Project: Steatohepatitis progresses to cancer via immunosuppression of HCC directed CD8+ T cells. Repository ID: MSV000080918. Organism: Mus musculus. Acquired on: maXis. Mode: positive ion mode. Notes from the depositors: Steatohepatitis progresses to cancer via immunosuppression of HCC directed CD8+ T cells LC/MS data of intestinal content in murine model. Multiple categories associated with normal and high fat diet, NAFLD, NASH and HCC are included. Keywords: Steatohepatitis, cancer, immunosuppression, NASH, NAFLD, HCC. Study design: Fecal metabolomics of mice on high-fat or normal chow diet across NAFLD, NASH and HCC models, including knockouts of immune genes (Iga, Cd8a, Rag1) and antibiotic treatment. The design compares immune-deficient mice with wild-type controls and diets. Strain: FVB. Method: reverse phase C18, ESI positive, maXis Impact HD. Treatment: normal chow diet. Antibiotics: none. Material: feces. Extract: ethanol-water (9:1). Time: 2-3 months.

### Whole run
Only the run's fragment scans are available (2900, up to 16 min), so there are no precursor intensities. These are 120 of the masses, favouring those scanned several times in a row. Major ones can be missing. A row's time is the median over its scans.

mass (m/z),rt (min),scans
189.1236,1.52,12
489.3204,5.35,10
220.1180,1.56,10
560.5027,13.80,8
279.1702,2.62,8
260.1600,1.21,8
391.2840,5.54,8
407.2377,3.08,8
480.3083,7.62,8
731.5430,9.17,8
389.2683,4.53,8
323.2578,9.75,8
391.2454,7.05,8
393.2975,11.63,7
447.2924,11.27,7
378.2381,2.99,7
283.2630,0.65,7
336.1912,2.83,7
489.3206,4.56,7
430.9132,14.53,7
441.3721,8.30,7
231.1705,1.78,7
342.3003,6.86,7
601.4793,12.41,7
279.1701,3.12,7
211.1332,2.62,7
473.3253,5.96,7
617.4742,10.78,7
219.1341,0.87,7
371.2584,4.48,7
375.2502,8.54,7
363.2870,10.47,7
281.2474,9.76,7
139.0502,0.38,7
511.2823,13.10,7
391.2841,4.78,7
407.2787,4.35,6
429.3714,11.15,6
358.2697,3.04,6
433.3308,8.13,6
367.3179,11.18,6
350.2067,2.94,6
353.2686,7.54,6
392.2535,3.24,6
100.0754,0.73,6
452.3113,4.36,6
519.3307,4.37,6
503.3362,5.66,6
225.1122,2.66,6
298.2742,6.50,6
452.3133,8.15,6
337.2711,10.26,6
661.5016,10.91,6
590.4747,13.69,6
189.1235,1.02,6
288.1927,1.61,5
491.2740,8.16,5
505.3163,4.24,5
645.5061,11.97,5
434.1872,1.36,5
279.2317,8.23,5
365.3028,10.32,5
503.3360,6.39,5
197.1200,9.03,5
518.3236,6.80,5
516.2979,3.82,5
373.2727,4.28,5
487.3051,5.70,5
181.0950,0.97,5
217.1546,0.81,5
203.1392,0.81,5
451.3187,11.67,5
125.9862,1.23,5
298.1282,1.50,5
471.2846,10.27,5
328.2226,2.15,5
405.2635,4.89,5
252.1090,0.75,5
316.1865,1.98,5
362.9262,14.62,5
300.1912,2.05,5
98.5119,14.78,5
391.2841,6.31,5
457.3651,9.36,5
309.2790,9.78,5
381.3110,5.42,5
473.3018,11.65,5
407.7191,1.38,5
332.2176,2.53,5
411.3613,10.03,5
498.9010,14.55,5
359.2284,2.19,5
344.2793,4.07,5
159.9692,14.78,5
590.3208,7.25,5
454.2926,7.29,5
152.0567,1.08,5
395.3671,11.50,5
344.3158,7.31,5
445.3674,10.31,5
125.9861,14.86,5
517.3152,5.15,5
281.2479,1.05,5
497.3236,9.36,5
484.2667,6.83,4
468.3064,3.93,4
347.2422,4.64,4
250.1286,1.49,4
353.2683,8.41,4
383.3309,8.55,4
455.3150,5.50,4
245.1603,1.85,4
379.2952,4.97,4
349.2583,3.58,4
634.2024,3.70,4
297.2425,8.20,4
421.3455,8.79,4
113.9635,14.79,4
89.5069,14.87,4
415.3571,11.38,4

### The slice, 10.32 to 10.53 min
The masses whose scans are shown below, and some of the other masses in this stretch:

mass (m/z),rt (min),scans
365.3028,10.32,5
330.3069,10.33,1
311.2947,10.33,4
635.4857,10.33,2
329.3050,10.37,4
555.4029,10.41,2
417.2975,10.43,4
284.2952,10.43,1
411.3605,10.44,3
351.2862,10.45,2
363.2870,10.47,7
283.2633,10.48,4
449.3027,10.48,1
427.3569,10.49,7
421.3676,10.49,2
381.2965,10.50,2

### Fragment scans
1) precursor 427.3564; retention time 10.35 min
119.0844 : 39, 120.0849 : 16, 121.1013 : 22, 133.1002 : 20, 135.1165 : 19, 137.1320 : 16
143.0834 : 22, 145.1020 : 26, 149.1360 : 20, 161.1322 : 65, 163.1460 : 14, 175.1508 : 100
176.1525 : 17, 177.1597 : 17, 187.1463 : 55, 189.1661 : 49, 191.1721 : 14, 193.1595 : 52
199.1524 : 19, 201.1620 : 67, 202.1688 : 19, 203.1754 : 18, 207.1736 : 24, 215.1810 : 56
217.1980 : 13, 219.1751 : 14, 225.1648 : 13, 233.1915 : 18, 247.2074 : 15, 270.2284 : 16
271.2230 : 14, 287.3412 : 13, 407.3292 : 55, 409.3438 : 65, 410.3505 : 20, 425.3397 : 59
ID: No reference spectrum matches. Formula: undetermined. Low-mass fragments fit 161.1322 C12H17+, 137.1320 C10H17+, 135.1165 C10H15+, 121.1013 C9H13+.

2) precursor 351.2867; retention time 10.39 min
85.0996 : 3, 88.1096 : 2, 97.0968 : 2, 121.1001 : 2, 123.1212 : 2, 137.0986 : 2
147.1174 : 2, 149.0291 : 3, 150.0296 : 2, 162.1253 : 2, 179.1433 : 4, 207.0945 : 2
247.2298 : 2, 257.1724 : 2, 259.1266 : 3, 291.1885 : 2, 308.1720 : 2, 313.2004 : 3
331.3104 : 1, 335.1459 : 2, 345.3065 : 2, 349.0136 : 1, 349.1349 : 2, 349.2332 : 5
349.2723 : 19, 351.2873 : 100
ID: Ion formula C20H40NaO3+; adduct and structure open. Another ion of the same compound would help confirm this.

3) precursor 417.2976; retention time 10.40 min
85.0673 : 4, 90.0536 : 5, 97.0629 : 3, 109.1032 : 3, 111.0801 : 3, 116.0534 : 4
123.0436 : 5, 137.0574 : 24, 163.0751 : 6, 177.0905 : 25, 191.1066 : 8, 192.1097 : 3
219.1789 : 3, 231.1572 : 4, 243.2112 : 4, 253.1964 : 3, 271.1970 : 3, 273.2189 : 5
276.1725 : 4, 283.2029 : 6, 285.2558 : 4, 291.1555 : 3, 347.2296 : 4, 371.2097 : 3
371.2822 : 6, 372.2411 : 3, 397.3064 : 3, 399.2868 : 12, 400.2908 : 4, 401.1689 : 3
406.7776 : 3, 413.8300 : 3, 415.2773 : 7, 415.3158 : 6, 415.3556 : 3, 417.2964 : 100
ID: Tentative composition C24H42NaO4+. Estimated probability 0.59.
Peak assignments: m/z 97.0629 C4H10NaO+; m/z 111.0801 C7H11O+; m/z 123.0436 C7H7O2+; m/z 137.0574 C6H10NaO2+; m/z 163.0751 C10H11O2+; m/z 177.0905 C11H13O2+; m/z 191.1066 C12H15O2+; m/z 243.2112 C18H27+; m/z 273.2189 C17H30NaO+ (loss of C7H12O3); m/z 283.2029 C18H28NaO+ (loss of C6H14O3); m/z 291.1555 C15H24NaO4+ (loss of C9H18); m/z 399.2868 C24H40NaO3+ (loss of H2O); m/z 417.2964 precursor

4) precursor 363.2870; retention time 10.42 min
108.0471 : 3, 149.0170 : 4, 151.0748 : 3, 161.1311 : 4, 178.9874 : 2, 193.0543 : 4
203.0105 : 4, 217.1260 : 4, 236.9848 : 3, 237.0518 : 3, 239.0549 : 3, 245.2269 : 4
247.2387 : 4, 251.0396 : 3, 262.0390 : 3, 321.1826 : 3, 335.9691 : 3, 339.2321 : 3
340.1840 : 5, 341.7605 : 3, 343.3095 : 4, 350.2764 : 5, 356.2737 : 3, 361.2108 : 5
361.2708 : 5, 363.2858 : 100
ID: Tentative composition C21H40NaO3+. Another ion of the same compound would help confirm this.

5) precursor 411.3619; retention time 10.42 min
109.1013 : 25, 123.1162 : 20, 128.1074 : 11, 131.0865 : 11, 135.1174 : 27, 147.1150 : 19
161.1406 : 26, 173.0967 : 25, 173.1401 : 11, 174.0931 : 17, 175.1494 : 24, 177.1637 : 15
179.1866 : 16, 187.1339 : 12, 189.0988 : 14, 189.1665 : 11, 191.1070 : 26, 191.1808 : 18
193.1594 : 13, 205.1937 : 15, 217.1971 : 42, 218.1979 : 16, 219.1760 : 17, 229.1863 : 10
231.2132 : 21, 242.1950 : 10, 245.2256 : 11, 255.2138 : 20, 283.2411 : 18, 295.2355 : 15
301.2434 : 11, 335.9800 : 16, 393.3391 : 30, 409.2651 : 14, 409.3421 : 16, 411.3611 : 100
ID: Tentative composition C29H47O+. This scan alone may not settle the call.

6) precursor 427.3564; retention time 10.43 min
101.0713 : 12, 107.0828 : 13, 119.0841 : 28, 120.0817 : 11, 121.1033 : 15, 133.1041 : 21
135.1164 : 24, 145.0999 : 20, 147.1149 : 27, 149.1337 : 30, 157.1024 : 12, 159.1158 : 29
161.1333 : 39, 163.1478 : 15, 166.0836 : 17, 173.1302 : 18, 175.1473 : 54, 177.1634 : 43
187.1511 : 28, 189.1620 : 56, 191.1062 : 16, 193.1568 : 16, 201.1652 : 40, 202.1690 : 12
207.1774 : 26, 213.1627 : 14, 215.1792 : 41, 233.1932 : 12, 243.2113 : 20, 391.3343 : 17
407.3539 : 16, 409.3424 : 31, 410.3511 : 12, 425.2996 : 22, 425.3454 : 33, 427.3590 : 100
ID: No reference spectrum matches. Formula: undetermined. Neutral losses: 2 H2O to 391.3343. Low-mass fragments fit 163.1478 C12H19+, 135.1164 C10H15+, 101.0713 C4H9N2O+.

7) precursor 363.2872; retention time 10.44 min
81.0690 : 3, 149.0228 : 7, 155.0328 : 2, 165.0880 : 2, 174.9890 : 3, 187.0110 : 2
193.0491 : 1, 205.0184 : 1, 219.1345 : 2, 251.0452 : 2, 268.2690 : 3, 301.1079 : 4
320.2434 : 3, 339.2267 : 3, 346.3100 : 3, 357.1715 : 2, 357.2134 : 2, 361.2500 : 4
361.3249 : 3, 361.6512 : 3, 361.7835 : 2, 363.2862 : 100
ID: Tentative composition C21H40NaO3+. Another ion of the same compound would help confirm this.

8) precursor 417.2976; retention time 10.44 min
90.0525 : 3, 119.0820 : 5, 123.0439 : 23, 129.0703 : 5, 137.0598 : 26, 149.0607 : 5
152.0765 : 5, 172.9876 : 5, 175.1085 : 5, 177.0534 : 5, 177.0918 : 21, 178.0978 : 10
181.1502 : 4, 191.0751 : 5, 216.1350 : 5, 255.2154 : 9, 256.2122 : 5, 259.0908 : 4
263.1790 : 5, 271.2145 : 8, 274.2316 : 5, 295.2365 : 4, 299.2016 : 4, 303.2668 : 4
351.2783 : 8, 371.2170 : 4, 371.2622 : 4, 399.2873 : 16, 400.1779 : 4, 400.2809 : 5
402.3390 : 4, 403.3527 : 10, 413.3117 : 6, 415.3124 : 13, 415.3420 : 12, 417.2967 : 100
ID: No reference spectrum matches. Formula: undetermined. Neutral losses: H2O to 399.2873. Low-mass fragments fit 129.0703 C10H9+, 123.0439 C7H7O2+.

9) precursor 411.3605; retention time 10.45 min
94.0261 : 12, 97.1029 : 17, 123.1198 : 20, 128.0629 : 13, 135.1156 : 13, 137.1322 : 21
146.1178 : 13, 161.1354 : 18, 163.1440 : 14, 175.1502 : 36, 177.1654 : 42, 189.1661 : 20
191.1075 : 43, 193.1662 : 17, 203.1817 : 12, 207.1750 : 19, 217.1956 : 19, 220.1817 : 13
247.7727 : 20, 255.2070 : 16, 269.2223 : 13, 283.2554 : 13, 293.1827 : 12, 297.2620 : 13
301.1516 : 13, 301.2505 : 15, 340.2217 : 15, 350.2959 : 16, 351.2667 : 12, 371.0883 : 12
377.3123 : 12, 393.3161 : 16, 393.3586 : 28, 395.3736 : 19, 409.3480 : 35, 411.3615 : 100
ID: Tentative composition C29H47O+. This scan alone may not settle the call. Some main peaks are unassigned, so the spectrum may be mixed.

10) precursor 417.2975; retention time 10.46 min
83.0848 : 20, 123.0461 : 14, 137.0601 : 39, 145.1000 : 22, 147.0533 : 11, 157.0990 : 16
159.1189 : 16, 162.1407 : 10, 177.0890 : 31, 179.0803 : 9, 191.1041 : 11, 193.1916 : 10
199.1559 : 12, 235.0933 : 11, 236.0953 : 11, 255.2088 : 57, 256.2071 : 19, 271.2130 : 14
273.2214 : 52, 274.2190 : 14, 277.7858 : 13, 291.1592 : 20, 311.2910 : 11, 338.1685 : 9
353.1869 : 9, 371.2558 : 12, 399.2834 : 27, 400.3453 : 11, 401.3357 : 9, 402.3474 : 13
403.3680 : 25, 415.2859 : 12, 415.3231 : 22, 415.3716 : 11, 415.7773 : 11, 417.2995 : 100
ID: Tentative composition C24H42NaO4+.

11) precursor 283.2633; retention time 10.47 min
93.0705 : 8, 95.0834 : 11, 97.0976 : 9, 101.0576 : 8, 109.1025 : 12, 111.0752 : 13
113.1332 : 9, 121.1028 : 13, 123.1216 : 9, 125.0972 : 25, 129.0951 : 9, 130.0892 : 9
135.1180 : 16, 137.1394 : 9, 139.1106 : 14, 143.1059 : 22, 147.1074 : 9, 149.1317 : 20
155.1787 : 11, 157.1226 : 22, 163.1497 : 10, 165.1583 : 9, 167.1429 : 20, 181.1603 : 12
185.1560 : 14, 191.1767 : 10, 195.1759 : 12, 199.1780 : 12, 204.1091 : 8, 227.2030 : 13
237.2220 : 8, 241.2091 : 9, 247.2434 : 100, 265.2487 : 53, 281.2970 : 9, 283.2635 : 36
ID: Ion formula C18H35O2+; adduct and structure open. This scan alone may not settle the call.

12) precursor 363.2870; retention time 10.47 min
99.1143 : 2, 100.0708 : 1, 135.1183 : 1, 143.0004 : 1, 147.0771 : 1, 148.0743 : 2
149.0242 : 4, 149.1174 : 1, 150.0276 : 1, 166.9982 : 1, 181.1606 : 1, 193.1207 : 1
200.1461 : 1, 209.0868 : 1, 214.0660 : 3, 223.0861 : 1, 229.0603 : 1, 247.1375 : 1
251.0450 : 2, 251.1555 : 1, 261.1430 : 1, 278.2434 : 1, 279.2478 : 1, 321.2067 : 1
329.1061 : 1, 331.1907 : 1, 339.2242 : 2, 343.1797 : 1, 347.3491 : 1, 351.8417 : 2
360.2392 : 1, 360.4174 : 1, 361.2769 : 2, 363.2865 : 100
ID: Tentative composition C21H40NaO3+. Another ion of the same compound would help confirm this.

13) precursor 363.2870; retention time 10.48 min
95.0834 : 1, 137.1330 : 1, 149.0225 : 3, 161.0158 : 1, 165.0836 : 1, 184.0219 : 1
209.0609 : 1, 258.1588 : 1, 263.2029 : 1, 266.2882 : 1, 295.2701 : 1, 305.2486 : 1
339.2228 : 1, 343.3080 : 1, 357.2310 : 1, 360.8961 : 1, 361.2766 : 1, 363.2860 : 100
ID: Tentative composition C21H40NaO3+. Another ion of the same compound would help confirm this.

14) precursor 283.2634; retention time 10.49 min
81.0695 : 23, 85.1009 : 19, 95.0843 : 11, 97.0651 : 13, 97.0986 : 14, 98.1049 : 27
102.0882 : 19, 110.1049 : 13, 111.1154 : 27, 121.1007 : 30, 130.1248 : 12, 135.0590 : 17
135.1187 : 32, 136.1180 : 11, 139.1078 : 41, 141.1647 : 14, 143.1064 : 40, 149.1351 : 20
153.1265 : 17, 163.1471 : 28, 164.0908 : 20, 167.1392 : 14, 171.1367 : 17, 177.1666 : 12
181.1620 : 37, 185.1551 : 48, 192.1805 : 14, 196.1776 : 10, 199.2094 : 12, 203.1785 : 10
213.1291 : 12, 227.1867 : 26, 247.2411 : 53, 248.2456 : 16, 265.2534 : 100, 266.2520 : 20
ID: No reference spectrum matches. Formula: undetermined. Neutral losses: H2O to 265.2534, 2 H2O to 247.2411. Low-mass fragments fit 143.1064 C8H15O2+, 97.0651 C6H9O+, 85.1009 C6H13+, 81.0695 C6H9+.

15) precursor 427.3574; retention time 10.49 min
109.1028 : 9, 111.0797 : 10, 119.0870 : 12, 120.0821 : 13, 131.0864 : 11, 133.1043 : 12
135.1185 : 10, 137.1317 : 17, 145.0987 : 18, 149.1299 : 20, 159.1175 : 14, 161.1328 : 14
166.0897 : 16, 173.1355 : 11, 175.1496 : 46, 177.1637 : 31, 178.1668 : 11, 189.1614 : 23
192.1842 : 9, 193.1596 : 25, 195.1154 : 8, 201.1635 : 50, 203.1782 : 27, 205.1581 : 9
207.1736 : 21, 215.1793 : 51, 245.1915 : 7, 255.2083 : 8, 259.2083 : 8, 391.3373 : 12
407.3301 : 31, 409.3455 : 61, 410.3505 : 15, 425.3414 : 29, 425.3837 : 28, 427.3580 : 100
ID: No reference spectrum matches. Ranked ion formulas (unconfirmed): C29H47O2+ 0.94. If C29H47O2+: peaks explained: 409.3455 C29H45O+, 391.3373 C29H43+, 215.1793 C16H23+, 207.1736 C14H23O+, 205.1581 C14H21O+, 201.1635 C15H21+, 193.1596 C13H21O+, 177.1637 C13H21+, 161.1328 C12H17+, 159.1175 C12H15+, 137.1317 C10H17+, 131.0864 C10H11+, 111.0797 C7H11O+. Neutral losses: H2O to 409.3455, 2 H2O to 391.3373.

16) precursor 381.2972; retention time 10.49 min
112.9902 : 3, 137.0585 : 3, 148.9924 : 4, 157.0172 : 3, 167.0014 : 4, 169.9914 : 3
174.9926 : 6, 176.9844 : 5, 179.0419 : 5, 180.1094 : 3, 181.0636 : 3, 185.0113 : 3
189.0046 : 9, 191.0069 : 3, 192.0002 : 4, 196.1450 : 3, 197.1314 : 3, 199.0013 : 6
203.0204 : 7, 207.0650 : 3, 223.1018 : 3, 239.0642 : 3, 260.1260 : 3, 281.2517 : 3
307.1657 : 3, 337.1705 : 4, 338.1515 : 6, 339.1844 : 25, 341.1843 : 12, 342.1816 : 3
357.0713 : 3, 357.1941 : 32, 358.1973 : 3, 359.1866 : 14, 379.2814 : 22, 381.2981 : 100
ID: Tentative composition C21H42NaO4+. This scan alone may not settle the call.

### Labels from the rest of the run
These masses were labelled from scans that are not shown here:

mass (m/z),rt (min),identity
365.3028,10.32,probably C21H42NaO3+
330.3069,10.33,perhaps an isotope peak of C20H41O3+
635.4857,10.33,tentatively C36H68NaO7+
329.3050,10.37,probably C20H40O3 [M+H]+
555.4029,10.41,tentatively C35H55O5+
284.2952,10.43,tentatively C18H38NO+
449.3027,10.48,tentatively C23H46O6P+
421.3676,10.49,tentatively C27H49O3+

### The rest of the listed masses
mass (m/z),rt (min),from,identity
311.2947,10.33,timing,probably [M+H-H2O]+ of the molecule that gives 329.3050 (C20H40O3)
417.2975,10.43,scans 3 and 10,tentatively C24H42NaO4+
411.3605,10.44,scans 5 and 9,tentatively C29H47O+
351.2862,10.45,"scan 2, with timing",probably [M+Na]+ of the molecule that gives 329.3050 (C20H40O3)
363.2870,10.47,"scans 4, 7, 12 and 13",tentatively C21H40NaO3+
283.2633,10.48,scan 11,probably C18H35O2+
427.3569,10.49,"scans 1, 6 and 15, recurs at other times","unlabelled (perhaps background, or a peak's tail)"
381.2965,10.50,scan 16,tentatively C21H42NaO4+

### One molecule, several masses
- At 10.37 min, 3 masses probably come from one molecule, C20H40O3: 329.3050 [M+H]+, 351.2862 [M+Na]+ and 311.2947 [M+H-H2O]+.